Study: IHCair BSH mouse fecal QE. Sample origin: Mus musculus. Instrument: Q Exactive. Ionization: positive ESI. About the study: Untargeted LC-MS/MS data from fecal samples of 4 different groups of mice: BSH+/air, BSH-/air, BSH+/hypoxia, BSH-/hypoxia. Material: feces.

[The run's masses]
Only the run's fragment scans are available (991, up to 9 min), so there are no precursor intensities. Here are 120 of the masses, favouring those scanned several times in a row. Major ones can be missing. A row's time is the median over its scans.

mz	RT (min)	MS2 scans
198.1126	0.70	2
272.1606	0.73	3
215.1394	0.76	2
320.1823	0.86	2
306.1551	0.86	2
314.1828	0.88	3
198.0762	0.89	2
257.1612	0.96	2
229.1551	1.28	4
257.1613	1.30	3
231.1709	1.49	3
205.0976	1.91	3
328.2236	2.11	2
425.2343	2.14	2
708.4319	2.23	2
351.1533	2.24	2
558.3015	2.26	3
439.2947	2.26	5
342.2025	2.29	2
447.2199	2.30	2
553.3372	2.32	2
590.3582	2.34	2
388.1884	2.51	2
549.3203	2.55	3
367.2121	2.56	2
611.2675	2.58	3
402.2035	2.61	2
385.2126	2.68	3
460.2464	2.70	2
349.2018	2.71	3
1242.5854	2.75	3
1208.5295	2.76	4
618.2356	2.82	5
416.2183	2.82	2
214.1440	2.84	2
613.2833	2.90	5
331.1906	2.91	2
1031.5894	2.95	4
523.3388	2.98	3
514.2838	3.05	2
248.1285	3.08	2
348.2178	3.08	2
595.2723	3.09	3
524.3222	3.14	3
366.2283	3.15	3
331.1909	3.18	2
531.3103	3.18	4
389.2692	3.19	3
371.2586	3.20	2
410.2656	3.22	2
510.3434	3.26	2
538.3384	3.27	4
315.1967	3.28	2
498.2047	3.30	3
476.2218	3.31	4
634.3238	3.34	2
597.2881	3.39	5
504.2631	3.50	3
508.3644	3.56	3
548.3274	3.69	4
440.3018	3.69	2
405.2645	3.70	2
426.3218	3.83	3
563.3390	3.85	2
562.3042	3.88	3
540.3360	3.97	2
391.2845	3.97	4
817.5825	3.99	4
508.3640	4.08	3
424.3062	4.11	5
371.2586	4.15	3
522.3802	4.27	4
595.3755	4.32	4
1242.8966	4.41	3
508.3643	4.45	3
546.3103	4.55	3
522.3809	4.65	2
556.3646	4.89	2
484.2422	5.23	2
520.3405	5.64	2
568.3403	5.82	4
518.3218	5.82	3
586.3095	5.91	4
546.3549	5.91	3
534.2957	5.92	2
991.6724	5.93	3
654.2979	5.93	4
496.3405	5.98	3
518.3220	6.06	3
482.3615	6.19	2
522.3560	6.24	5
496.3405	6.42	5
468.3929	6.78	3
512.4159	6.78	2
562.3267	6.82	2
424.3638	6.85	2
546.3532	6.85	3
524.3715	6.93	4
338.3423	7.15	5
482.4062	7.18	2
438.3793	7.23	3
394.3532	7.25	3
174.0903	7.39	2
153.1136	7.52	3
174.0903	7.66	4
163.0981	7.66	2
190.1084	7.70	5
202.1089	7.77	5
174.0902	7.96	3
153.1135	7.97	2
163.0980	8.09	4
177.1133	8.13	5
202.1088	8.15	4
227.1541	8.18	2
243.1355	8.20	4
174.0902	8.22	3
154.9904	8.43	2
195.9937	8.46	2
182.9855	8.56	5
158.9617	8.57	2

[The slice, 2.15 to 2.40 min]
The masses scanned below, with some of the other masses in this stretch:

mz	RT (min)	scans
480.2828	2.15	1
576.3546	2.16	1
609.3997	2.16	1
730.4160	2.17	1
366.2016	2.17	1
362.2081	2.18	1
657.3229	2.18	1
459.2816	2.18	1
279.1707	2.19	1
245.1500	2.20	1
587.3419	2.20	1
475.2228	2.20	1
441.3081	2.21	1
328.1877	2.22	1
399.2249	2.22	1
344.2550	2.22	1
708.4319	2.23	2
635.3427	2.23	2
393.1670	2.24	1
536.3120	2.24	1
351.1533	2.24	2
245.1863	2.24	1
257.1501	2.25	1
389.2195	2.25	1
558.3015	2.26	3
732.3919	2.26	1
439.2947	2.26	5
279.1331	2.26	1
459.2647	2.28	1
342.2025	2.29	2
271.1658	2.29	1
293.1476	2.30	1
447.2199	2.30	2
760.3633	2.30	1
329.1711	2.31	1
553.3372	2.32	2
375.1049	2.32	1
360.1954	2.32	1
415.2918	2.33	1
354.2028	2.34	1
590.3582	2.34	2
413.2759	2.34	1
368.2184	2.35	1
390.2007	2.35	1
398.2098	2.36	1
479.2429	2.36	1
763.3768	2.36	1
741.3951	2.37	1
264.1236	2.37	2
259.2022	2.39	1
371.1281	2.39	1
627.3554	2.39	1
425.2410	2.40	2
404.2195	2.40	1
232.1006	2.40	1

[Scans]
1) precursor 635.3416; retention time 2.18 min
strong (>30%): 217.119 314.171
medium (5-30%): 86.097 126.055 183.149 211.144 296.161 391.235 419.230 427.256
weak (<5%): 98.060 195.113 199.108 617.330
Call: C30H47N6O9+; most likely C30H46N6O9 as [M+H]+. No structure assigned. Class: Polypeptides.
Peak assignments:
- 86.097: C5H12N+
- 98.060: C5H8NO+
- 126.055: C6H8NO2+
- 183.149: C10H19N2O+
- 195.113: C10H15N2O2+
- 199.108: C9H15N2O3+
- 211.144: C11H19N2O2+
- 217.119: C9H17N2O4+
- 296.161: C14H22N3O4+
- 314.171: C14H24N3O5+
- 427.256: C20H35N4O6+
Possible structures for C30H46N6O9 [M+H]+ (probability):
- 0.13 CC(C)CC(NC(=O)C1CCCN1C(=O)C1CCC(=O)N1)C(=O)N1CCCC1C(=O)N1CCCC1C(=O)NC(C(=O)O)C(C)O (in silico)
- 0.03 CCC(C)C(NC(=O)C1CCCN1C(=O)C1CCC(=O)N1)C(=O)N1CCCC1C(=O)N1CCCC1C(=O)NC(C(=O)O)C(C)O (in silico)
- 0.84 none of these

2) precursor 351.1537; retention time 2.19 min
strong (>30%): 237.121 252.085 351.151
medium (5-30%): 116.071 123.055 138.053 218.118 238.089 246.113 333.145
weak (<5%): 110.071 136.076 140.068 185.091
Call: C15H24N2NaO6+; most likely C15H24N2O6 as [M+Na]+. No structure assigned. Class: Carboxylic acids and derivatives.
Peak assignments:
- 116.071: C5H10NO2+
- 123.055: C6H7N2O+
- 136.076: C8H10NO+
- 138.053: C5H9NNaO2+
- 140.068: C5H11NNaO2+
- 185.091: C8H13N2O3+
- 218.118: C13H16NO2+
- 237.121: C10H18N2NaO3+
- 246.113: C14H16NO3+
- 252.085: C10H15NNaO5+ loss of C5H9NO
- 351.151: precursor

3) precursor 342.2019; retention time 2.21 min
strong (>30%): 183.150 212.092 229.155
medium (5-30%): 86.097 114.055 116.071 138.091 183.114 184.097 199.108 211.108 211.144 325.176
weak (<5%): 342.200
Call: C16H28N3O5+; most likely C16H27N3O5 as [M+H]+. No structure assigned.
Peak assignments:
- 86.097: C5H12N+
- 114.055: C5H8NO2+
- 116.071: C5H10NO2+
- 138.091: C8H12NO+
- 183.150: C10H19N2O+
- 184.097: C9H14NO3+
- 199.108: C9H15N2O3+
- 211.108: C10H15N2O3+
- 211.144: C11H19N2O2+
- 212.092: C10H14NO4+
- 229.155: C11H21N2O3+
- 325.176: C16H25N2O5+ loss of NH3
- 342.200: precursor

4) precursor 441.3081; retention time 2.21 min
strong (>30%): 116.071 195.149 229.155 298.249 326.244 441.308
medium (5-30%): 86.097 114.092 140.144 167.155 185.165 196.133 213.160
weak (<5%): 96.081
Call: C22H41N4O5+; most likely C22H40N4O5 as [M+H]+. No structure assigned.
Peak assignments:
- 86.097: C5H12N+
- 96.081: C6H10N+
- 114.092: C6H12NO+
- 116.071: C5H10NO2+
- 140.144: C9H18N+
- 167.155: C10H19N2+
- 185.165: C10H21N2O+
- 195.149: C11H19N2O+
- 196.133: C11H18NO2+
- 213.160: C11H21N2O2+
- 229.155: C11H21N2O3+
- 298.249: C16H32N3O2+
- 326.244: C17H32N3O3+
- 441.308: precursor

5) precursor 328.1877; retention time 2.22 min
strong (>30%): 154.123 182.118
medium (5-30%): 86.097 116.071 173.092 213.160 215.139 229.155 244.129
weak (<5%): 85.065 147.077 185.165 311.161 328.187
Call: Composition C15H26N3O5+; not identified further. Class: Carboxylic acids and derivatives. This scan alone may not settle the call.
Peak assignments:
- 86.097: C5H12N+
- 116.071: C5H10NO2+
- 154.123: C9H16NO+
- 173.092: C7H13N2O3+
- 182.118: C10H16NO2+
- 213.160: C11H21N2O2+
- 215.139: C10H19N2O3+
- 229.155: C11H21N2O3+ loss of C4H5NO2
- 244.129: C10H18N3O4+ loss of C5H8O
- 328.187: precursor

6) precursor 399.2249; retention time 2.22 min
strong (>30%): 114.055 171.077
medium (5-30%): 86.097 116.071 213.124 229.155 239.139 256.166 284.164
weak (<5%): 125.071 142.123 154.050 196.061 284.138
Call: C18H31N4O6+; most likely C18H30N4O6 as [M+H]+. No structure assigned. Class: Polypeptides.
Peak assignments:
- 86.097: C5H12N+
- 114.055: C5H8NO2+
- 116.071: C5H10NO2+
- 125.071: C6H9N2O+
- 171.077: C7H11N2O3+
- 196.061: C9H10NO4+
- 213.124: C10H17N2O3+
- 229.155: C11H21N2O3+
- 239.139: C12H19N2O3+
- 256.166: C12H22N3O3+
- 284.164: C16H20N4O+•

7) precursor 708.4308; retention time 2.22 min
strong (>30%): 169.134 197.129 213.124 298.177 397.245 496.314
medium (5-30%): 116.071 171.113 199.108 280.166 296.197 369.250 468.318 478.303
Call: [M+H]+ of C34H57N7O9; probably CC(C)C(NC(=O)C(NC(=O)C1CCCN1C(=O)C(N)C(C)O)C(C)C)C(=O)NC(C(=O)N1CCCC1C(=O)N1CCCC1C(=O)O)C(C)C or a near isomer. Class: Polypeptides.
Peak assignments:
- 116.071: C5H10NO2+
- 169.134: C9H17N2O+
- 171.113: C8H15N2O2+
- 197.129: C10H17N2O2+
- 199.108: C9H15N2O3+
- 213.124: C10H17N2O3+
- 280.166: C14H22N3O3+
- 296.197: C15H26N3O3+
- 496.314: C24H42N5O6+

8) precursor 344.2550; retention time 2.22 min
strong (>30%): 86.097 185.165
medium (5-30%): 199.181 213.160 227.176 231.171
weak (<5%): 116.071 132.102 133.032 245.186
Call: Tentatively Val-Leu-Ile, CCC(C)C(NC(=O)C(CC(C)C)NC(=O)C(N)C(C)C)C(=O)O or a related isomer (C17H33N3O4, [M+H]+). Class: Polypeptides.
Peak assignments:
- 86.097: C5H12N+
- 185.165: C10H21N2O+
- 199.181: C11H23N2O+
- 213.160: C11H21N2O2+
- 227.176: C12H23N2O2+
- 231.171: C11H23N2O3+

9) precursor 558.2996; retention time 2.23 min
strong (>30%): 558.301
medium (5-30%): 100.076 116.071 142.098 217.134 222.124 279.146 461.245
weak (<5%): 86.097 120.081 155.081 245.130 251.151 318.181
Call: Fragments with one fitting formula: 120.081 C8H10N+, 116.071 C5H10NO2+, 100.076 C5H10NO+, 86.097 C5H12N+. Possible markers: 120.081 (phenylalanine immonium), 86.097 (leucine or isoleucine immonium).

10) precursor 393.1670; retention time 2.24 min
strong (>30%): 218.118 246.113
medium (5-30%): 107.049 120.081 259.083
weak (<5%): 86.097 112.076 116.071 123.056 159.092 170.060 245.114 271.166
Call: Fragments with one fitting formula: 120.081 C8H10N+, 107.049 C7H7O+. Tentative formulas, best first: C19H25N2O7+, score 0.29.

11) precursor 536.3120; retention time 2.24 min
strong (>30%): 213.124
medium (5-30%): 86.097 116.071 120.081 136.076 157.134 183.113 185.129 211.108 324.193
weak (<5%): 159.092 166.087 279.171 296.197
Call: Fragments with one fitting formula: 157.134 C8H17N2O+, 136.076 C8H10NO+, 120.081 C8H10N+, 116.071 C5H10NO2+, 86.097 C5H12N+. Possible markers: 86.097 (leucine or isoleucine immonium). Tentative formulas, best first: C31H42N3O5+, score 0.16.

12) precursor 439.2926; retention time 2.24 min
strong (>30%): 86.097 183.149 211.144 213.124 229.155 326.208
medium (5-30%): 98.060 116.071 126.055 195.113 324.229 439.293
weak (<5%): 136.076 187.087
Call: C22H39N4O5+; most likely C22H38N4O5 as [M+H]+. No structure assigned. Class: Polypeptides. This scan alone may not settle the call.
Peak assignments:
- 86.097: C5H12N+
- 98.060: C5H8NO+
- 116.071: C5H10NO2+
- 126.055: C6H8NO2+
- 183.149: C10H19N2O+
- 195.113: C10H15N2O2+
- 211.144: C11H19N2O2+
- 213.124: C10H17N2O3+
- 229.155: C11H21N2O3+
- 324.229: C17H30N3O3+
- 326.208: C16H28N3O4+
- 439.293: precursor

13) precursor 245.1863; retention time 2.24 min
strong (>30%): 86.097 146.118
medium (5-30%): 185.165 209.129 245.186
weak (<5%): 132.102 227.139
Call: C12H25N2O3+; most likely C12H24N2O3 as [M+H]+. No structure assigned. Class: Carboxylic acids and derivatives.
Peak assignments:
- 86.097: C5H12N+
- 132.102: C6H14NO2+
- 146.118: C7H16NO2+ loss of C5H9NO
- 185.165: C10H21N2O+ loss of C2H4O2
- 245.186: precursor
Possible structures for C12H24N2O3 [M+H]+ (probability):
- 0.12 COC(=O)C(CC(C)C)NC(=O)C(N)C(C)C
- 0.88 none of these

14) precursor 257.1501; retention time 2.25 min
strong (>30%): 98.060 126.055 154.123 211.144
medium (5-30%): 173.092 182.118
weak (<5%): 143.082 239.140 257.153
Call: C12H21N2O4+; most likely C12H20N2O4 as [M+H]+. No structure assigned. Class: Carboxylic acids and derivatives.
Peak assignments:
- 98.060: C5H8NO+
- 126.055: C6H8NO2+
- 154.123: C9H16NO+
- 173.092: C7H13N2O3+ loss of C5H8O
- 182.118: C10H16NO2+ loss of C2H5NO2
- 211.144: C11H19N2O2+ loss of CH2O2
Possible structures for C12H20N2O4 [M+H]+ (probability):
- 0.16 CCC(C)C(NC(=O)CN1CCCC1=O)C(=O)O
- 0.12 CCC(C)C(NC(=O)C1CCCN1C=O)C(=O)O (in silico)
- 0.72 none of these

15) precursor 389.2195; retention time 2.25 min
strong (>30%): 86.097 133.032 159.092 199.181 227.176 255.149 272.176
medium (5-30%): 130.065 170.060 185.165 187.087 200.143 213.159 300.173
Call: Tentatively CC(C)CC(NC(=O)C(N)Cc1c[nH]c2ccccc12)C(=O)NC(C)C(=O)O or a related isomer (C20H28N4O4, [M+H]+).
Peak assignments:
- 86.097: C5H12N+
- 130.065: C9H8N+
- 159.092: C10H11N2+
- 170.060: C11H8NO+
- 185.165: C10H21N2O+
- 187.087: C11H11N2O+
- 199.181: C11H23N2O+
- 200.143: C14H18N+
- 213.159: C11H21N2O2+
- 227.176: C12H23N2O2+
- 255.149: C16H19N2O+
- 272.176: C16H22N3O+
Possible structures for C20H28N4O4 [M+H]+ (probability):
- 0.32 CC(C)CC(NC(=O)C(N)Cc1c[nH]c2ccccc12)C(=O)NC(C)C(=O)O
- 0.05 CCC(C)C(NC(=O)C(N)Cc1c[nH]c2ccccc12)C(=O)NC(C)C(=O)O
- 0.63 none of these

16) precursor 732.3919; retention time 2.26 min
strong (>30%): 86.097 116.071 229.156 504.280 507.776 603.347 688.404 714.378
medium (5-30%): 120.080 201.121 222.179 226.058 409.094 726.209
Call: Mass differences fit CO2 to 688.404, C5H7NO3 to 603.347. Fragments with one fitting formula: 120.080 C8H10N+, 116.071 C5H10NO2+, 86.097 C5H12N+. Possible markers: 120.080 (phenylalanine immonium), 86.097 (leucine or isoleucine immonium).

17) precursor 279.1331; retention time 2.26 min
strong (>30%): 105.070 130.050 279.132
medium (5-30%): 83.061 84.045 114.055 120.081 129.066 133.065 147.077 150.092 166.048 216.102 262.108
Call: Appears at about the same time as scan 14, and the two masses fit one molecule, C12H20N2O4, as [M+H]+ there and [M+Na]+ here. Going by this scan only: Tentative: FA 9:4 amide of glutamine (C14H18N2O4, [M+H]+).
Peak assignments:
- 83.061: C4H7N2+
- 84.045: C4H6NO+
- 105.070: C8H9+
- 120.081: C8H10N+
- 129.066: C5H9N2O2+
- 130.050: C5H8NO3+
- 133.065: C9H9O+
- 147.077: C5H11N2O3+
- 150.092: C9H12NO+
- 262.108: C14H16NO4+ loss of NH3
- 279.132: precursor

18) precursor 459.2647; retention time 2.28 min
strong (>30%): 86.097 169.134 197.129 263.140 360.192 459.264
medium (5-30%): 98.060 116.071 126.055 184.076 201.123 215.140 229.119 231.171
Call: Fragments with one fitting formula: 169.134 C9H17N2O+, 126.055 C6H8NO2+, 116.071 C5H10NO2+, 98.060 C5H8NO+, 86.097 C5H12N+.

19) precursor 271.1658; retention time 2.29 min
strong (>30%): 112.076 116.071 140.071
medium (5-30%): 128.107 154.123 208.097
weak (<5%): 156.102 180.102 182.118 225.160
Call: C13H23N2O4+; most likely C13H22N2O4 as [M+H]+. No structure assigned. Class: Carboxylic acids and derivatives.
Peak assignments:
- 112.076: C6H10NO+
- 116.071: C5H10NO2+
- 128.107: C7H14NO+
- 140.071: C7H10NO2+
- 154.123: C9H16NO+
- 156.102: C8H14NO2+
- 180.102: C10H14NO2+ loss of C3H9NO2
- 182.118: C10H16NO2+ loss of C3H7NO2
- 208.097: C11H14NO3+

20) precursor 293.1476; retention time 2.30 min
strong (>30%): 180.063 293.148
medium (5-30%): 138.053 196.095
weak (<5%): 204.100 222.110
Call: Elutes with scan 19, and together they fit one molecule, C13H22N2O4, as [M+H]+ there and [M+Na]+ here. So this ion is probably C13H22N2NaO4+.
Peak assignments:
- 138.053: C5H9NNaO2+
- 180.063: C7H11NNaO3+
- 196.095: C8H15NNaO3+ loss of C5H7NO
- 222.110: C10H17NNaO3+ loss of C3H5NO
- 293.148: precursor

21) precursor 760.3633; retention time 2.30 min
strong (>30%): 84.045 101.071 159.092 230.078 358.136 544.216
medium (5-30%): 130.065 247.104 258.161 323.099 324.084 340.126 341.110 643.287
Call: C34H50N9O11+; most likely C34H49N9O11 as [M+H]+. No structure assigned. Class: Polypeptides.
Peak assignments:
- 84.045: C4H6NO+
- 101.071: C4H9N2O+
- 130.065: C9H8N+
- 159.092: C10H11N2+
- 247.104: C8H15N4O5+
- 258.161: C15H20N3O+
Possible structures for C34H49N9O11 [M+H]+ (probability):
- 0.20 CC(C)C(NC(=O)C(NC(=O)C(Cc1c[nH]c2ccccc12)NC(=O)C(CCC(N)=O)NC(=O)C(CC(=O)O)NC(=O)C(N)CC(N)=O)C(C)C)C(=O)O (in silico)
- 0.80 none of these

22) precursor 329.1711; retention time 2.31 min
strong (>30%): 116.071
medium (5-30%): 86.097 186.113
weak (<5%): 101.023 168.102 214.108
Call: Comes out with scan 2, and the two masses fit one molecule, C15H24N2O6, as [M+Na]+ there and [M+H]+ here. That would make the ion C15H25N2O6+.
Peak assignments:
- 86.097: C5H12N+
- 116.071: C5H10NO2+
- 186.113: C9H16NO3+
Possible structures for C15H24N2O6 [M+H]+ (probability):
- 0.16 CCC(C)C(NC(=O)CCC(=O)O)C(=O)N1CCCC1C(=O)O (in silico)
- 0.05 CC(C)CC(NC(=O)CC(O)C=O)C(=O)N1CCCC1C(=O)O
- 0.79 none of these

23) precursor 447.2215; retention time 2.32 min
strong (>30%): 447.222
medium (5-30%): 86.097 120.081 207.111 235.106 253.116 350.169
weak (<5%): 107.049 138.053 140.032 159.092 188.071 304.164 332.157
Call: C20H32N4NaO6+; most likely C20H32N4O6 as [M+Na]+. No structure assigned. Class: Polypeptides.
Peak assignments:
- 86.097: C5H12N+
- 107.049: C7H7O+
- 120.081: C8H10N+
- 138.053: C5H9NNaO2+
- 140.032: C4H7NNaO3+
- 159.092: C10H11N2+
- 188.071: C11H10NO2+
- 207.111: C9H16N2NaO2+
- 235.106: C10H16N2NaO3+
- 253.116: C10H18N2NaO4+
- 304.164: C14H23N3NaO3+
- 332.157: C15H23N3NaO4+
- 350.169: C15H25N3NaO5+ loss of C5H7NO
- 447.222: precursor

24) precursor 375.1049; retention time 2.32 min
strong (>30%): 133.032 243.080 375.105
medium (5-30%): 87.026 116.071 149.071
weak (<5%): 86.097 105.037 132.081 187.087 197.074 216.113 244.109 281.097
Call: Fragments with one fitting formula: 116.071 C5H10NO2+. Tentative formulas, best first: C15H23N2O5S2+, score 0.44.

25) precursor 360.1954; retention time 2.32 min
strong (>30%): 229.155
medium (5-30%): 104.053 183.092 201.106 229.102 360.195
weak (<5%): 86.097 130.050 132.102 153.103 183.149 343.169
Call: Composition C16H30N3O4S+; not identified further.
Peak assignments:
- 86.097: C5H12N+
- 104.053: C4H10NS+
- 183.092: C12H11N2+
- 201.106: C9H17N2OS+
- 229.155: C11H21N2O3+
- 360.195: precursor

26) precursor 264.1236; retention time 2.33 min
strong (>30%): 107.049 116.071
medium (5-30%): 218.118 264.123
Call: C14H18NO4+; most likely C14H17NO4 as [M+H]+. No structure assigned.
Peak assignments:
- 107.049: C7H7O+
- 116.071: C5H10NO2+
- 218.118: C13H16NO2+ loss of CH2O2
- 264.123: precursor
Possible structures for C14H17NO4 [M+H]+ (probability):
- 0.21 O=C(O)C1CCCN1C(=O)CCc1ccc(O)cc1 (in silico)
- 0.79 none of these

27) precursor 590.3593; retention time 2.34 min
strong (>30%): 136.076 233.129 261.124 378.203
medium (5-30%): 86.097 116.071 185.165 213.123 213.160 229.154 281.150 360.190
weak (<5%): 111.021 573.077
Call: C30H48N5O7+; most likely C30H47N5O7 as [M+H]+. No structure assigned. Class: Polypeptides.
Peak assignments:
- 86.097: C5H12N+
- 116.071: C5H10NO2+
- 136.076: C8H10NO+
- 185.165: C10H21N2O+
- 213.123: C10H17N2O3+
- 213.160: C11H21N2O2+
- 233.129: C13H17N2O2+
- 261.124: C14H17N2O3+
- 281.150: C14H21N2O4+
- 378.203: C19H28N3O5+

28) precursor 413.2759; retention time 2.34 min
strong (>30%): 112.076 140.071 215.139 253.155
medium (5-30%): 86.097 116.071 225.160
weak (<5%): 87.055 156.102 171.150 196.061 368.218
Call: C20H37N4O5+; most likely C20H36N4O5 as [M+H]+. No structure assigned. This scan alone may not settle the call.
Peak assignments:
- 86.097: C5H12N+
- 112.076: C6H10NO+
- 116.071: C5H10NO2+
- 140.071: C7H10NO2+
- 215.139: C10H19N2O3+
- 225.160: C12H21N2O2+
- 253.155: C13H21N2O3+

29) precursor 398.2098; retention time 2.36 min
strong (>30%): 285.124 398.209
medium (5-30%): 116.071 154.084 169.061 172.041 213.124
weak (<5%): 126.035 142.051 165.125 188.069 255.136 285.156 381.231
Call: Fragments with one fitting formula: 169.061 C7H9N2O3+, 116.071 C5H10NO2+.

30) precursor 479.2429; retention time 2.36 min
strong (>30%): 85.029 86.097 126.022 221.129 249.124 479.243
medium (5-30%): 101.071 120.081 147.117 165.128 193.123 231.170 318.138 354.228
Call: Fragments with one fitting formula: 165.128 C11H17O+, 147.117 C11H15+, 120.081 C8H10N+, 101.071 C4H9N2O+, 86.097 C5H12N+, 85.029 C4H5O2+. Possible markers: 120.081 (phenylalanine immonium), 86.097 (leucine or isoleucine immonium). Tentative formulas, best first: C21H39N2O8S+, score 0.13.

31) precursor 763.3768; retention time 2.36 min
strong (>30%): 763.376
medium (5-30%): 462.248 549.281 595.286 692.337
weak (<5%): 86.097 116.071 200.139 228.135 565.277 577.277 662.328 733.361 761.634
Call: Best ion formula, uncertain: C36H52N8NaO9+. This scan alone may not settle the call.
Peak assignments:
- 86.097: C5H12N+
- 116.071: C5H10NO2+
- 200.139: C9H18N3O2+
- 228.135: C10H18N3O3+
- 692.337: C33H47N7NaO8+ loss of C3H5NO
- 763.376: precursor

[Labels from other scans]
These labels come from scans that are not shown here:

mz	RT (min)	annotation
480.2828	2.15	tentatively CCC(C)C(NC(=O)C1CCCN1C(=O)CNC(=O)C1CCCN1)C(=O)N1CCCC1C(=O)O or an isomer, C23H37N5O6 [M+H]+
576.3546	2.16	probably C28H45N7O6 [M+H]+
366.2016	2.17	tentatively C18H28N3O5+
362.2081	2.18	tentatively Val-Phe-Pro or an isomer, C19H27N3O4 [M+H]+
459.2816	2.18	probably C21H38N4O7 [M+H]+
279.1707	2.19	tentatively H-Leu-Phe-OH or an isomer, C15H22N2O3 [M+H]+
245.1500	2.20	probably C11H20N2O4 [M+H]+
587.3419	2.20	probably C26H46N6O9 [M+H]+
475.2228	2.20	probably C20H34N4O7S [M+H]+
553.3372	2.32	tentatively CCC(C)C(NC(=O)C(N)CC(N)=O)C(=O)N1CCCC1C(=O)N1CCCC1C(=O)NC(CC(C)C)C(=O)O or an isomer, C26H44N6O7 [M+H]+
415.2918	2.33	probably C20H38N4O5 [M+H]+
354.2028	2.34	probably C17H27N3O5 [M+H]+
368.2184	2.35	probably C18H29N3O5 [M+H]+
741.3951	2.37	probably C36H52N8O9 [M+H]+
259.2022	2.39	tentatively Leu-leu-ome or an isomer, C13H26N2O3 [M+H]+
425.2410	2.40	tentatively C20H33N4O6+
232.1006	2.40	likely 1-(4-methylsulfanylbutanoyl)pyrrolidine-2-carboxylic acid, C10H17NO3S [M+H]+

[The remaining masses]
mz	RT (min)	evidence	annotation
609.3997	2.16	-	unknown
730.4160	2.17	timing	probably [M+Na]+ of the molecule that gives 708.4319 (C34H57N7O9)
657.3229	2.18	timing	probably [M+Na]+ of the molecule that gives 635.3427 (C30H46N6O9)
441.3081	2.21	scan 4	probably C22H40N4O5 [M+H]+
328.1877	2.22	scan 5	probably C15H26N3O5+
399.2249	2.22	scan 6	probably C18H30N4O6 [M+H]+
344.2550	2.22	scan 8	tentatively Val-Leu-Ile or an isomer, C17H33N3O4 [M+H]+
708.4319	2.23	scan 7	likely CC(C)C(NC(=O)C(NC(=O)C1CCCN1C(=O)C(N)C(C)O)C(C)C)C(=O)NC(C(=O)N1CCCC1C(=O)N1CCCC1C(=O)O)C(C)C or an isomer, C34H57N7O9 [M+H]+
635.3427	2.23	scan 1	probably C30H46N6O9 [M+H]+
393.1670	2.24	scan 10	unknown
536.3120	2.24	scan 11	unknown
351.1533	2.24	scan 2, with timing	probably [M+Na]+ of the molecule that gives 329.1711 (C15H24N2O6)
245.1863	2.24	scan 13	probably C12H24N2O3 [M+H]+
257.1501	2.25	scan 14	probably C12H20N2O4 [M+H]+
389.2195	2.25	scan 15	tentatively CC(C)CC(NC(=O)C(N)Cc1c[nH]c2ccccc12)C(=O)NC(C)C(=O)O or an isomer, C20H28N4O4 [M+H]+
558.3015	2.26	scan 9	unknown
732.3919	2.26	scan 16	unknown
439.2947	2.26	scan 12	probably C22H38N4O5 [M+H]+
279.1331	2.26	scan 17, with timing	tentatively FA 9:4 amide of glutamine or an isomer, C14H18N2O4 [M+H]+, though it may just be [M+Na]+ of the molecule that gives 257.1501 (C12H20N2O4)
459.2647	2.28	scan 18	unknown
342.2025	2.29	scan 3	probably C16H27N3O5 [M+H]+
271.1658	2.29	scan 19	probably C13H22N2O4 [M+H]+
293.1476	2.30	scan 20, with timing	probably [M+Na]+ of the molecule that gives 271.1658 (C13H22N2O4)
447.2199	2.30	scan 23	probably C20H32N4O6 [M+Na]+
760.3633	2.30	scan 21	probably C34H49N9O11 [M+H]+
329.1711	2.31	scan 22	probably C15H24N2O6 [M+H]+
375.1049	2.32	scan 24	unknown
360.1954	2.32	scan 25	C16H30N3O4S+
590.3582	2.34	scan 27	probably C30H47N5O7 [M+H]+
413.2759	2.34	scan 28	probably C20H36N4O5 [M+H]+
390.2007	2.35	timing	probably [M+Na]+ of the molecule that gives 368.2184 (C18H29N3O5)
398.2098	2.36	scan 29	unknown
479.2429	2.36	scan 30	unknown
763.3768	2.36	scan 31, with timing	probably [M+Na]+ of the molecule that gives 741.3951 (C36H52N8O9)
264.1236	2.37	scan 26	probably C14H17NO4 [M+H]+
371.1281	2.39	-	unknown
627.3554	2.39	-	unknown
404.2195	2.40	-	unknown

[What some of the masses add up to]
- At 2.23 min, 2 masses probably come from one molecule, likely CC(C)C(NC(=O)C(NC(=O)C1CCCN1C(=O)C(N)C(C)O)C(C)C)C(=O)NC(C(=O)N1CCCC1C(=O)N1CCCC1C(=O)O)C(C)C or an isomer (C34H57N7O9): 708.4319 [M+H]+ and 730.4160 [M+Na]+.
- At 2.23 min, 2 masses probably come from one molecule, C30H46N6O9: 635.3427 [M+H]+ and 657.3229 [M+Na]+.
- At 2.29 min, 2 masses probably come from one molecule, C13H22N2O4: 271.1658 [M+H]+ and 293.1476 [M+Na]+.
- At 2.31 min, 2 masses probably come from one molecule, C15H24N2O6: 329.1711 [M+H]+ and 351.1533 [M+Na]+.
- At 2.35 min, 2 masses probably come from one molecule, C18H29N3O5: 368.2184 [M+H]+ and 390.2007 [M+Na]+.
- At 2.37 min, 2 masses probably come from one molecule, C36H52N8O9: 741.3951 [M+H]+ and 763.3768 [M+Na]+.